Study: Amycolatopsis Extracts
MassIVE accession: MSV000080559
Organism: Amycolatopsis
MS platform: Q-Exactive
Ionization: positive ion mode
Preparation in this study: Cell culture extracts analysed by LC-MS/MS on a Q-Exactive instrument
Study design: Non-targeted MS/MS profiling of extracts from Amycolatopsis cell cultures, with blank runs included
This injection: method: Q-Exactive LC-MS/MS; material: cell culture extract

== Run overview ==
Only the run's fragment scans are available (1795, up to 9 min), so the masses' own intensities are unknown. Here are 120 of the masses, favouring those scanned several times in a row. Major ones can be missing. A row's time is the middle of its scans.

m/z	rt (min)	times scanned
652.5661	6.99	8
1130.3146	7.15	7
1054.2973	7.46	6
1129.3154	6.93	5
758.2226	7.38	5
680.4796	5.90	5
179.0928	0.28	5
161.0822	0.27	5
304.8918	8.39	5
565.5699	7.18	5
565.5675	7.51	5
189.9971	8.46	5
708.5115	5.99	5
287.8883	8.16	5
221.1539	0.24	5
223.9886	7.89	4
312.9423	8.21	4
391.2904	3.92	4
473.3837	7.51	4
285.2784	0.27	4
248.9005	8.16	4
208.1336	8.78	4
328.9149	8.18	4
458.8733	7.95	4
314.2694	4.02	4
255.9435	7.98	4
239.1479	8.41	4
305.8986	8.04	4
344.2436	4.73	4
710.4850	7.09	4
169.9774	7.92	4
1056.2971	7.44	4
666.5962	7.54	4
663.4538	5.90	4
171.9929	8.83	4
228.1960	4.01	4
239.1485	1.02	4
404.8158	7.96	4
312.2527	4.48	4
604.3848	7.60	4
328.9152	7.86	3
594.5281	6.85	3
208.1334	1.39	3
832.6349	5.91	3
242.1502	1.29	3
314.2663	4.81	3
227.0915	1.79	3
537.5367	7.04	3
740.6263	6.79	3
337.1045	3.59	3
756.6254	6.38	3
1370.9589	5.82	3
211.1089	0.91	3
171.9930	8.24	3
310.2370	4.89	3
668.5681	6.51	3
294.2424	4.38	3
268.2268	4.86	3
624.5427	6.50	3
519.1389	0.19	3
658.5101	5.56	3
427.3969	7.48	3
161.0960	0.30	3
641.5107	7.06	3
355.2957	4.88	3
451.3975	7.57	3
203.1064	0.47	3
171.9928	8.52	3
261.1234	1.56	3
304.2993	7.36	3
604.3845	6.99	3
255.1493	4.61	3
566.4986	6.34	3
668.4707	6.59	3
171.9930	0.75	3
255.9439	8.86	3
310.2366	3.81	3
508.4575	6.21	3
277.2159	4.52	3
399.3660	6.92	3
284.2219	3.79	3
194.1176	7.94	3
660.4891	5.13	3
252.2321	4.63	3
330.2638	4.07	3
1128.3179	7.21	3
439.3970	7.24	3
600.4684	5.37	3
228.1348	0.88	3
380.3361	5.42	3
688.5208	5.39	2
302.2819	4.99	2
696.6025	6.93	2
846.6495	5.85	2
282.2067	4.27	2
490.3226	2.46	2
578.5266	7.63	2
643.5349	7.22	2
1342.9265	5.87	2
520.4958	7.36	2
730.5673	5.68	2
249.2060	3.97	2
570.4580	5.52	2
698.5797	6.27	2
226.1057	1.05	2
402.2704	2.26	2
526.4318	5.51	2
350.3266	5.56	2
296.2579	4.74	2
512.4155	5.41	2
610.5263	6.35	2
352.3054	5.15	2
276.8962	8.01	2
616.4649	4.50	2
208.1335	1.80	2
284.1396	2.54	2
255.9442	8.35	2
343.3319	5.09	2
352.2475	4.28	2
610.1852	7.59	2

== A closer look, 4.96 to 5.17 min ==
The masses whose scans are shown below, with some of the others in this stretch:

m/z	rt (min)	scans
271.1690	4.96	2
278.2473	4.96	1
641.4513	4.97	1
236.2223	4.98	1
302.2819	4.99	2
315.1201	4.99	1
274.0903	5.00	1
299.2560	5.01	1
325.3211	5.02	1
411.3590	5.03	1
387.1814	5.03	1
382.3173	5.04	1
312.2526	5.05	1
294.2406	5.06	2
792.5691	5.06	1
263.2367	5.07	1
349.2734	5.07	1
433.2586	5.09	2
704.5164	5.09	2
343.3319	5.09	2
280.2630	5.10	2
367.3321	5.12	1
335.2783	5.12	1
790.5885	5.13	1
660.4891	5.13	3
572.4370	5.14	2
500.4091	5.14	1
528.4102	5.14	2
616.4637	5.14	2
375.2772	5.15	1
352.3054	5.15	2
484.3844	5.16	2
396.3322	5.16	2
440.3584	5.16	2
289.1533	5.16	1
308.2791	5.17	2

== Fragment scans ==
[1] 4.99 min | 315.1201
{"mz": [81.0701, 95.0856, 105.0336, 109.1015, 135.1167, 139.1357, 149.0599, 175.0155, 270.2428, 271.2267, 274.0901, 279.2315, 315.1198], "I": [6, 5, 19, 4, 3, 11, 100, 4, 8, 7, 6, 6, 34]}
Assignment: Small ions: 95.0856 C7H11+, 81.0701 C6H9+.

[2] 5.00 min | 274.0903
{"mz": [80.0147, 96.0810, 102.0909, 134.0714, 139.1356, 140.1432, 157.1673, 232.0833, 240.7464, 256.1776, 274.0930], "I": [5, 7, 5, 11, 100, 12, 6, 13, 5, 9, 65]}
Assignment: Small ions: 134.0714 C7H8N3+, 96.0810 C6H10N+.

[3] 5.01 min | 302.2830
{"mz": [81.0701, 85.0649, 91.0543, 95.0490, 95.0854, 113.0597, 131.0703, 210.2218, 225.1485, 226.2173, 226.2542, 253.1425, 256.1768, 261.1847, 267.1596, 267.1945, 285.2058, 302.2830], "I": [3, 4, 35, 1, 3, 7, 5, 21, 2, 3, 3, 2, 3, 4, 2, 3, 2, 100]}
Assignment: Ion formula probably C21H36N+. This scan alone may not settle the call.
Possible structures for C21H36N [M]+ (probability):
- C=CCCCCCCCCCC[N+](C)(C)Cc1ccccc1 (in silico), p=14%
- not listed, p=86%
Fragment ions:
- 81.0701 = C6H9+
- 91.0543 = C7H7+
- 95.0854 = C7H11+
- 210.2218 = C14H28N+
- 302.2830 = C21H36N+ precursor

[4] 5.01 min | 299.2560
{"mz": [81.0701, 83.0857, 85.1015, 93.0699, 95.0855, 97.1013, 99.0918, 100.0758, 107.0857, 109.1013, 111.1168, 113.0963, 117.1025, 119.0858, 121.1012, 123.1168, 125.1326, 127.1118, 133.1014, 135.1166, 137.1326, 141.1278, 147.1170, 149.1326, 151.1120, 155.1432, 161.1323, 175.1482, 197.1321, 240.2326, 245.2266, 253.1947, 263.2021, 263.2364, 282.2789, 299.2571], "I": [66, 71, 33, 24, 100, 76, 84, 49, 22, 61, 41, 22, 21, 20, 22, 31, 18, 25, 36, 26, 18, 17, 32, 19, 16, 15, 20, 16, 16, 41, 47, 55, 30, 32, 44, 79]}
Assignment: Small ions: 99.0918 C5H11N2+, 97.1013 C7H13+, 95.0855 C7H11+, 93.0699 C7H9+, 85.1015 C6H13+, 83.0857 C6H11+, 81.0701 C6H9+.

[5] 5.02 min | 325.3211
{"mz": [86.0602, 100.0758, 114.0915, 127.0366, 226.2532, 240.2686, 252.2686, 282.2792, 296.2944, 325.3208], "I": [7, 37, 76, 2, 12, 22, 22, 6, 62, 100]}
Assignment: Ion formula C20H41N2O+; adduct and structure open.
Fragment ions:
- 86.0602 = C4H8NO+
- 100.0758 = C5H10NO+
- 114.0915 = C6H12NO+
- 226.2532 = C15H32N+
- 240.2686 = C16H34N+
- 252.2686 = C17H34N+
- 282.2792 = C18H36NO+
- 296.2944 = C19H38NO+
- 325.3208 = C20H41N2O+ precursor

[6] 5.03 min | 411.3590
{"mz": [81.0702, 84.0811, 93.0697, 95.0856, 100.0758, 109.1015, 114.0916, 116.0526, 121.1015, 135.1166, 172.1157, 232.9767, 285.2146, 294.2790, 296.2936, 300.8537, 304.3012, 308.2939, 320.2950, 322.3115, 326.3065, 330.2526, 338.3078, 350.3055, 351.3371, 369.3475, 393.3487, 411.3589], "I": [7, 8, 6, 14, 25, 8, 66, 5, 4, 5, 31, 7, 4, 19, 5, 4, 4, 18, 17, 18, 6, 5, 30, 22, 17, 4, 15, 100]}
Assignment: C24H47N2O3+; most likely C24H46N2O3 as [M+H]+. No structure assigned.
Fragment ions:
- 81.0702 = C6H9+
- 84.0811 = C5H10N+
- 93.0697 = C7H9+
- 95.0856 = C7H11+
- 100.0758 = C5H10NO+
- 109.1015 = C8H13+
- 114.0916 = C6H12NO+
- 121.1015 = C9H13+
- 135.1166 = C10H15+
- 294.2790 = C19H36NO+
- 304.3012 = C21H38N+
- 308.2939 = C20H38NO+
- 320.2950 = C21H38NO+
- 322.3115 = C21H40NO+
- 326.3065 = C20H40NO2+
- 350.3055 = C22H40NO2+
- 351.3371 = C22H43N2O+
- 369.3475 = C22H45N2O2+
- 393.3487 = C24H45N2O2+
- 411.3589 = C24H47N2O3+ precursor

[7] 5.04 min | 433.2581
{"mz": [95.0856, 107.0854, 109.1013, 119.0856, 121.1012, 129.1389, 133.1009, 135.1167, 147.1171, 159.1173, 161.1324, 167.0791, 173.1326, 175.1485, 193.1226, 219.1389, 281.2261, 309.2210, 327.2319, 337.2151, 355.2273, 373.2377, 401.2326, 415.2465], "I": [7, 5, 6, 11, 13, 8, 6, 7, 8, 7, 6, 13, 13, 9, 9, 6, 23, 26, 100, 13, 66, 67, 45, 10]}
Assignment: Ion formula C25H37O6+; adduct and structure open.
Fragment ions:
- 95.0856 = C7H11+
- 107.0854 = C8H11+
- 109.1013 = C8H13+
- 119.0856 = C9H11+
- 121.1012 = C9H13+
- 133.1009 = C10H13+
- 135.1167 = C10H15+
- 147.1171 = C11H15+
- 159.1173 = C12H15+
- 161.1324 = C12H17+
- 173.1326 = C13H17+
- 175.1485 = C13H19+
- 193.1226 = C12H17O2+
- 219.1389 = C14H19O2+
- 281.2261 = C21H29+
- 309.2210 = C22H29O+
- 327.2319 = C22H31O2+
- 337.2151 = C23H29O2+
- 355.2273 = C23H31O3+
- 373.2377 = C23H33O4+
- 401.2326 = C24H33O5+
- 415.2465 = C25H35O5+

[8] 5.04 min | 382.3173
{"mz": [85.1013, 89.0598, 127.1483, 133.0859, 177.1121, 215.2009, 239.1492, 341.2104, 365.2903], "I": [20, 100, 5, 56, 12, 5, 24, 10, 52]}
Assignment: C19H44NO6+; most likely C19H40O6 as [M+NH4]+. No structure assigned. Likely class: Organooxygen compounds.
Fragment ions:
- 85.1013 = C6H13+
- 89.0598 = C4H9O2+
- 127.1483 = C9H19+
- 133.0859 = C6H13O3+
- 177.1121 = C8H17O4+
- 239.1492 = C10H23O6+
- 365.2903 = C19H41O6+

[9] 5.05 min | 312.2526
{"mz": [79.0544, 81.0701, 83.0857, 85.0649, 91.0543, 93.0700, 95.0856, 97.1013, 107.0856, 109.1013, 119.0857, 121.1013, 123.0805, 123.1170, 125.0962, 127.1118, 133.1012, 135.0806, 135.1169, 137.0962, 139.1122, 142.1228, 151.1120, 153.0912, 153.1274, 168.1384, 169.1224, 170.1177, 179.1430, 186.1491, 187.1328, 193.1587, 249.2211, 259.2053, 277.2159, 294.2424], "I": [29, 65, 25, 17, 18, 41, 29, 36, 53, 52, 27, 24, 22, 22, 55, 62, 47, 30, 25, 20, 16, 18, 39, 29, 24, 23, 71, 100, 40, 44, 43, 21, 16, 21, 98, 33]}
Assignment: Ion formula C18H34NO3+; adduct and structure open.
Fragment ions:
- 79.0544 = C6H7+
- 81.0701 = C6H9+
- 83.0857 = C6H11+
- 85.0649 = C5H9O+
- 91.0543 = C7H7+
- 93.0700 = C7H9+
- 95.0856 = C7H11+
- 97.1013 = C7H13+
- 107.0856 = C8H11+
- 109.1013 = C8H13+
- 119.0857 = C9H11+
- 121.1013 = C9H13+
- 123.0805 = C8H11O+
- 123.1170 = C9H15+
- 125.0962 = C8H13O+
- 127.1118 = C8H15O+
- 133.1012 = C10H13+
- 135.0806 = C9H11O+
- 135.1169 = C10H15+
- 137.0962 = C9H13O+
- 139.1122 = C9H15O+
- 142.1228 = C8H16NO+
- 151.1120 = C10H15O+
- 153.0912 = C9H13O2+
- 153.1274 = C10H17O+
- 168.1384 = C10H18NO+
- 169.1224 = C10H17O2+
- 170.1177 = C9H16NO2+
- 179.1430 = C12H19O+
- 186.1491 = C10H20NO2+
- 187.1328 = C10H19O3+
- 193.1587 = C13H21O+
- 249.2211 = C17H29O+
- 259.2053 = C18H27O+
- 277.2159 = C18H29O2+
- 294.2424 = C18H32NO2+

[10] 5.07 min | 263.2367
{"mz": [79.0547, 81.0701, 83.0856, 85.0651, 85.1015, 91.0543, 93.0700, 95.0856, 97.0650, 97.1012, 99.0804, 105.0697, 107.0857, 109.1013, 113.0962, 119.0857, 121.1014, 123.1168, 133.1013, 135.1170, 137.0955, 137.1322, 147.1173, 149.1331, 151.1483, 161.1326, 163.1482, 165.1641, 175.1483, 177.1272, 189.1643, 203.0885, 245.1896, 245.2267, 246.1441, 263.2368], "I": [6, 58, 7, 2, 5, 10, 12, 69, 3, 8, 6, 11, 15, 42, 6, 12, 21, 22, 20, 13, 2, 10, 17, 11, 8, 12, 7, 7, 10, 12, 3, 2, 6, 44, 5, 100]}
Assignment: Ion formula C18H31O+; adduct and structure open. Likely class: Fatty Acyls.
Fragment ions:
- 79.0547 = C6H7+
- 81.0701 = C6H9+
- 83.0856 = C6H11+
- 85.1015 = C6H13+
- 91.0543 = C7H7+
- 93.0700 = C7H9+
- 95.0856 = C7H11+
- 97.0650 = C6H9O+
- 97.1012 = C7H13+
- 99.0804 = C6H11O+
- 105.0697 = C8H9+
- 107.0857 = C8H11+
- 109.1013 = C8H13+
- 113.0962 = C7H13O+
- 119.0857 = C9H11+
- 121.1014 = C9H13+
- 123.1168 = C9H15+
- 133.1013 = C10H13+
- 135.1170 = C10H15+
- 137.1322 = C10H17+
- 147.1173 = C11H15+
- 149.1331 = C11H17+
- 151.1483 = C11H19+
- 161.1326 = C12H17+
- 163.1482 = C12H19+
- 165.1641 = C12H21+
- 175.1483 = C13H19+
- 177.1272 = C12H17O+
- 245.2267 = C18H29+
- 263.2368 = C18H31O+ precursor

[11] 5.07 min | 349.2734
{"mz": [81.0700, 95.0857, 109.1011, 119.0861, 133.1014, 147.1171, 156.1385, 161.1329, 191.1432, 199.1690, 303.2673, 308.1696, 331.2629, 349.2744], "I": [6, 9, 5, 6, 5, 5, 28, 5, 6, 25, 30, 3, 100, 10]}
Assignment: Ion formula C22H37O3+; adduct and structure open.
Fragment ions:
- 81.0700 = C6H9+
- 95.0857 = C7H11+
- 109.1011 = C8H13+
- 119.0861 = C9H11+
- 133.1014 = C10H13+
- 147.1171 = C11H15+
- 161.1329 = C12H17+
- 191.1432 = C13H19O+
- 199.1690 = C12H23O2+
- 303.2673 = C21H35O+
- 331.2629 = C22H35O2+
- 349.2744 = C22H37O3+ precursor

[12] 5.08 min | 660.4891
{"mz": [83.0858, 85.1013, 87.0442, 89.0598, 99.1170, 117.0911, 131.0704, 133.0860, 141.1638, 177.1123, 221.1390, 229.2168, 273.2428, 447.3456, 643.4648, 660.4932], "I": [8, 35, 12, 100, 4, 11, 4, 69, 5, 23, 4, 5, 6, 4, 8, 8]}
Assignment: [M+NH4]+ of C32H66O12; a weak lead is CCCCCCCCCCOCCOCCOCCOCCOCCOCCOCCOCCOCCOCCOCCO or something close to it. Likely class: Organooxygen compounds.
Fragment ions:
- 83.0858 = C6H11+
- 85.1013 = C6H13+
- 87.0442 = C4H7O2+
- 89.0598 = C4H9O2+
- 99.1170 = C7H15+
- 117.0911 = C6H13O2+
- 131.0704 = C6H11O3+
- 133.0860 = C6H13O3+
- 141.1638 = C10H21+
- 177.1123 = C8H17O4+
- 221.1390 = C10H21O5+
- 229.2168 = C14H29O2+
- 273.2428 = C16H33O3+
- 643.4648 = C32H67O12+
- 660.4932 = C32H70NO12+ precursor

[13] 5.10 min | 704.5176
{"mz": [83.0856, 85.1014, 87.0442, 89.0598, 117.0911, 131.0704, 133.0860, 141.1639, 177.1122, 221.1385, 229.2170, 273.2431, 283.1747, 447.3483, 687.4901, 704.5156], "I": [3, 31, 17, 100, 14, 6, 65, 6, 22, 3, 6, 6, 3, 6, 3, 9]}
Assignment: [M+NH4]+ of C34H70O13; a weak lead is CCCCCCCCCCOCCOCCOCCOCCOCCOCCOCCOCCOCCOCCOCCOCCO or something close to it. Likely class: Organooxygen compounds.
Fragment ions:
- 85.1014 = C6H13+
- 87.0442 = C4H7O2+
- 89.0598 = C4H9O2+
- 117.0911 = C6H13O2+
- 131.0704 = C6H11O3+
- 133.0860 = C6H13O3+
- 141.1639 = C10H21+
- 177.1122 = C8H17O4+
- 229.2170 = C14H29O2+
- 273.2431 = C16H33O3+
- 704.5156 = C34H74NO13+ precursor

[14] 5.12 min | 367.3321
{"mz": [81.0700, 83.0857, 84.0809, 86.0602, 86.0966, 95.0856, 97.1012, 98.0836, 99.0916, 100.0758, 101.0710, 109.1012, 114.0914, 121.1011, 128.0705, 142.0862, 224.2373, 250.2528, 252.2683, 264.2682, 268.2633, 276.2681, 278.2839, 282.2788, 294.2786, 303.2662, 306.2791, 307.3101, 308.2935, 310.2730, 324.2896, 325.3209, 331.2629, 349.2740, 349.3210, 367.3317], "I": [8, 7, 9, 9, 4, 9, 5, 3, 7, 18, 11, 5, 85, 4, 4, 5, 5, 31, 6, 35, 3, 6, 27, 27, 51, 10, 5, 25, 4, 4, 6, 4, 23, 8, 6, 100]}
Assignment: Ion formula probably C22H43N2O2+.
Fragment ions:
- 81.0700 = C6H9+
- 83.0857 = C6H11+
- 84.0809 = C5H10N+
- 86.0602 = C4H8NO+
- 86.0966 = C5H12N+
- 95.0856 = C7H11+
- 97.1012 = C7H13+
- 99.0916 = C5H11N2+
- 100.0758 = C5H10NO+
- 101.0710 = C4H9N2O+
- 109.1012 = C8H13+
- 114.0914 = C6H12NO+
- 121.1011 = C9H13+
- 128.0705 = C6H10NO2+
- 142.0862 = C7H12NO2+
- 224.2373 = C15H30N+
- 250.2528 = C17H32N+
- 252.2683 = C17H34N+
- 264.2682 = C18H34N+
- 276.2681 = C19H34N+
- 278.2839 = C19H36N+
- 282.2788 = C18H36NO+
- 294.2786 = C19H36NO+
- 306.2791 = C20H36NO+
- 307.3101 = C20H39N2+
- 310.2730 = C19H36NO2+
- 324.2896 = C20H38NO2+
- 325.3209 = C20H41N2O+
- 349.3210 = C22H41N2O+
- 367.3317 = C22H43N2O2+ precursor

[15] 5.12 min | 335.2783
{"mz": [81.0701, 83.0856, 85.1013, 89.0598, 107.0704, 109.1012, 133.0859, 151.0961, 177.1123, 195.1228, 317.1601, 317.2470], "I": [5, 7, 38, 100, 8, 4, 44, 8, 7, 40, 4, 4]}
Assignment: C18H39O5+; most likely C18H38O5 as [M+H]+. No structure assigned. Likely class: Organooxygen compounds.
Fragment ions:
- 81.0701 = C6H9+
- 83.0856 = C6H11+
- 85.1013 = C6H13+
- 107.0704 = C4H11O3+
- 151.0961 = C6H15O4+
- 195.1228 = C8H19O5+

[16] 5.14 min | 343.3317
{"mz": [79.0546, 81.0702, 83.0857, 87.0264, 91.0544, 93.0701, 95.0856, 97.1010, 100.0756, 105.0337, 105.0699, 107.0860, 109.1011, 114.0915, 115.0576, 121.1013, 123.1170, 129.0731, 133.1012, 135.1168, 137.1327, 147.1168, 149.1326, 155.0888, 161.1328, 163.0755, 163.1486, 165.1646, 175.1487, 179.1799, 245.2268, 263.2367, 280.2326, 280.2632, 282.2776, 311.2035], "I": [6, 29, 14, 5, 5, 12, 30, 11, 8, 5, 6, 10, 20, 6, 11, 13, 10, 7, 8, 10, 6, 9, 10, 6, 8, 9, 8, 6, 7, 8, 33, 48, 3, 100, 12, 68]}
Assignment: C20H43N2O2+; most likely C20H42N2O2 as [M+H]+. No structure assigned. This scan alone may not settle the call.
Fragment ions:
- 79.0546 = C6H7+
- 81.0702 = C6H9+
- 83.0857 = C6H11+
- 91.0544 = C7H7+
- 93.0701 = C7H9+
- 95.0856 = C7H11+
- 97.1010 = C7H13+
- 100.0756 = C5H10NO+
- 105.0699 = C8H9+
- 107.0860 = C8H11+
- 109.1011 = C8H13+
- 114.0915 = C6H12NO+
- 121.1013 = C9H13+
- 123.1170 = C9H15+
- 133.1012 = C10H13+
- 135.1168 = C10H15+
- 137.1327 = C10H17+
- 147.1168 = C11H15+
- 149.1326 = C11H17+
- 161.1328 = C12H17+
- 163.1486 = C12H19+
- 165.1646 = C12H21+
- 175.1487 = C13H19+
- 179.1799 = C13H23+
- 280.2632 = C18H34NO+

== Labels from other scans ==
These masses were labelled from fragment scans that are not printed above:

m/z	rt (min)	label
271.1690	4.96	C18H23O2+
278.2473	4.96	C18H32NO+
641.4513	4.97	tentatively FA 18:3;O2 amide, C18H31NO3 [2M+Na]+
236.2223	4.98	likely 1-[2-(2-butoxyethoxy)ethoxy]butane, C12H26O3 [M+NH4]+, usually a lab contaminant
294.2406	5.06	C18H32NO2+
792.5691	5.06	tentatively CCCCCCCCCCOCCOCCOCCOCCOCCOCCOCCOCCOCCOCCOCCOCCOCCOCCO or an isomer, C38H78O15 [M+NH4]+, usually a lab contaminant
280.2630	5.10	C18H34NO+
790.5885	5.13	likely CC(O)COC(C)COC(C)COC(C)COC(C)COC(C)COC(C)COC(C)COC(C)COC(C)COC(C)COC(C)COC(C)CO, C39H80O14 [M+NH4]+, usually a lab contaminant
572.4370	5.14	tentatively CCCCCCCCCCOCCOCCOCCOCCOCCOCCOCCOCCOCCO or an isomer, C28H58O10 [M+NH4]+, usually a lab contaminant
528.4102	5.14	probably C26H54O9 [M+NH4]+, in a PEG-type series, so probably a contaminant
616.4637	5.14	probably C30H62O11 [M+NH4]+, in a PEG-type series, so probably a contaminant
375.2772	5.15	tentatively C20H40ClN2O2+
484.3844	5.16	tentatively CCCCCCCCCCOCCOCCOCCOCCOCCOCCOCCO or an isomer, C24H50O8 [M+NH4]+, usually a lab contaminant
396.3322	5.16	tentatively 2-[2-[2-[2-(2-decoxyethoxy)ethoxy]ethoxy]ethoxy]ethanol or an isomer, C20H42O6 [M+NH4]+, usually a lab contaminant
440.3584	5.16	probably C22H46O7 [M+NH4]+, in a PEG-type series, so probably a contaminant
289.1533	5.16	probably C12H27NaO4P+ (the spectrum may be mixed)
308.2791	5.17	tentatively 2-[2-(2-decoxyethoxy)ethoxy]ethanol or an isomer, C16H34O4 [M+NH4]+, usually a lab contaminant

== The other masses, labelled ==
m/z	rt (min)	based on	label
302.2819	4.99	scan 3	tentatively C21H36N+
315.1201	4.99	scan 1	unknown
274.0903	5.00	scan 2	unknown
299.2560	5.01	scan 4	unknown
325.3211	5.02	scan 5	C20H41N2O+
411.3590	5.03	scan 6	probably C24H46N2O3 [M+H]+
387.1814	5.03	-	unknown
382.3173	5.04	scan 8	probably C19H40O6 [M+NH4]+
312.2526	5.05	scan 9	C18H34NO3+
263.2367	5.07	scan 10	C18H31O+
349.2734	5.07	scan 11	C22H37O3+
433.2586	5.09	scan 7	C25H37O6+
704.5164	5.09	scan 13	tentatively CCCCCCCCCCOCCOCCOCCOCCOCCOCCOCCOCCOCCOCCOCCOCCO or an isomer, C34H70O13 [M+NH4]+, usually a lab contaminant
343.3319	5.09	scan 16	probably C20H42N2O2 [M+H]+
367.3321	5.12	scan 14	tentatively C22H43N2O2+
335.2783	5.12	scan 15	probably C18H38O5 [M+H]+
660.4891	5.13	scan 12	tentatively CCCCCCCCCCOCCOCCOCCOCCOCCOCCOCCOCCOCCOCCOCCO or an isomer, C32H66O12 [M+NH4]+, usually a lab contaminant
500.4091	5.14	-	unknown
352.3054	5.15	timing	probably [M+NH4]+ of the molecule that gives 335.2783 (C18H38O5)

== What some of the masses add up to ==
- At 5.12 min, 2 masses probably come from one molecule, C18H38O5: 335.2783 [M+H]+ and 352.3054 [M+NH4]+.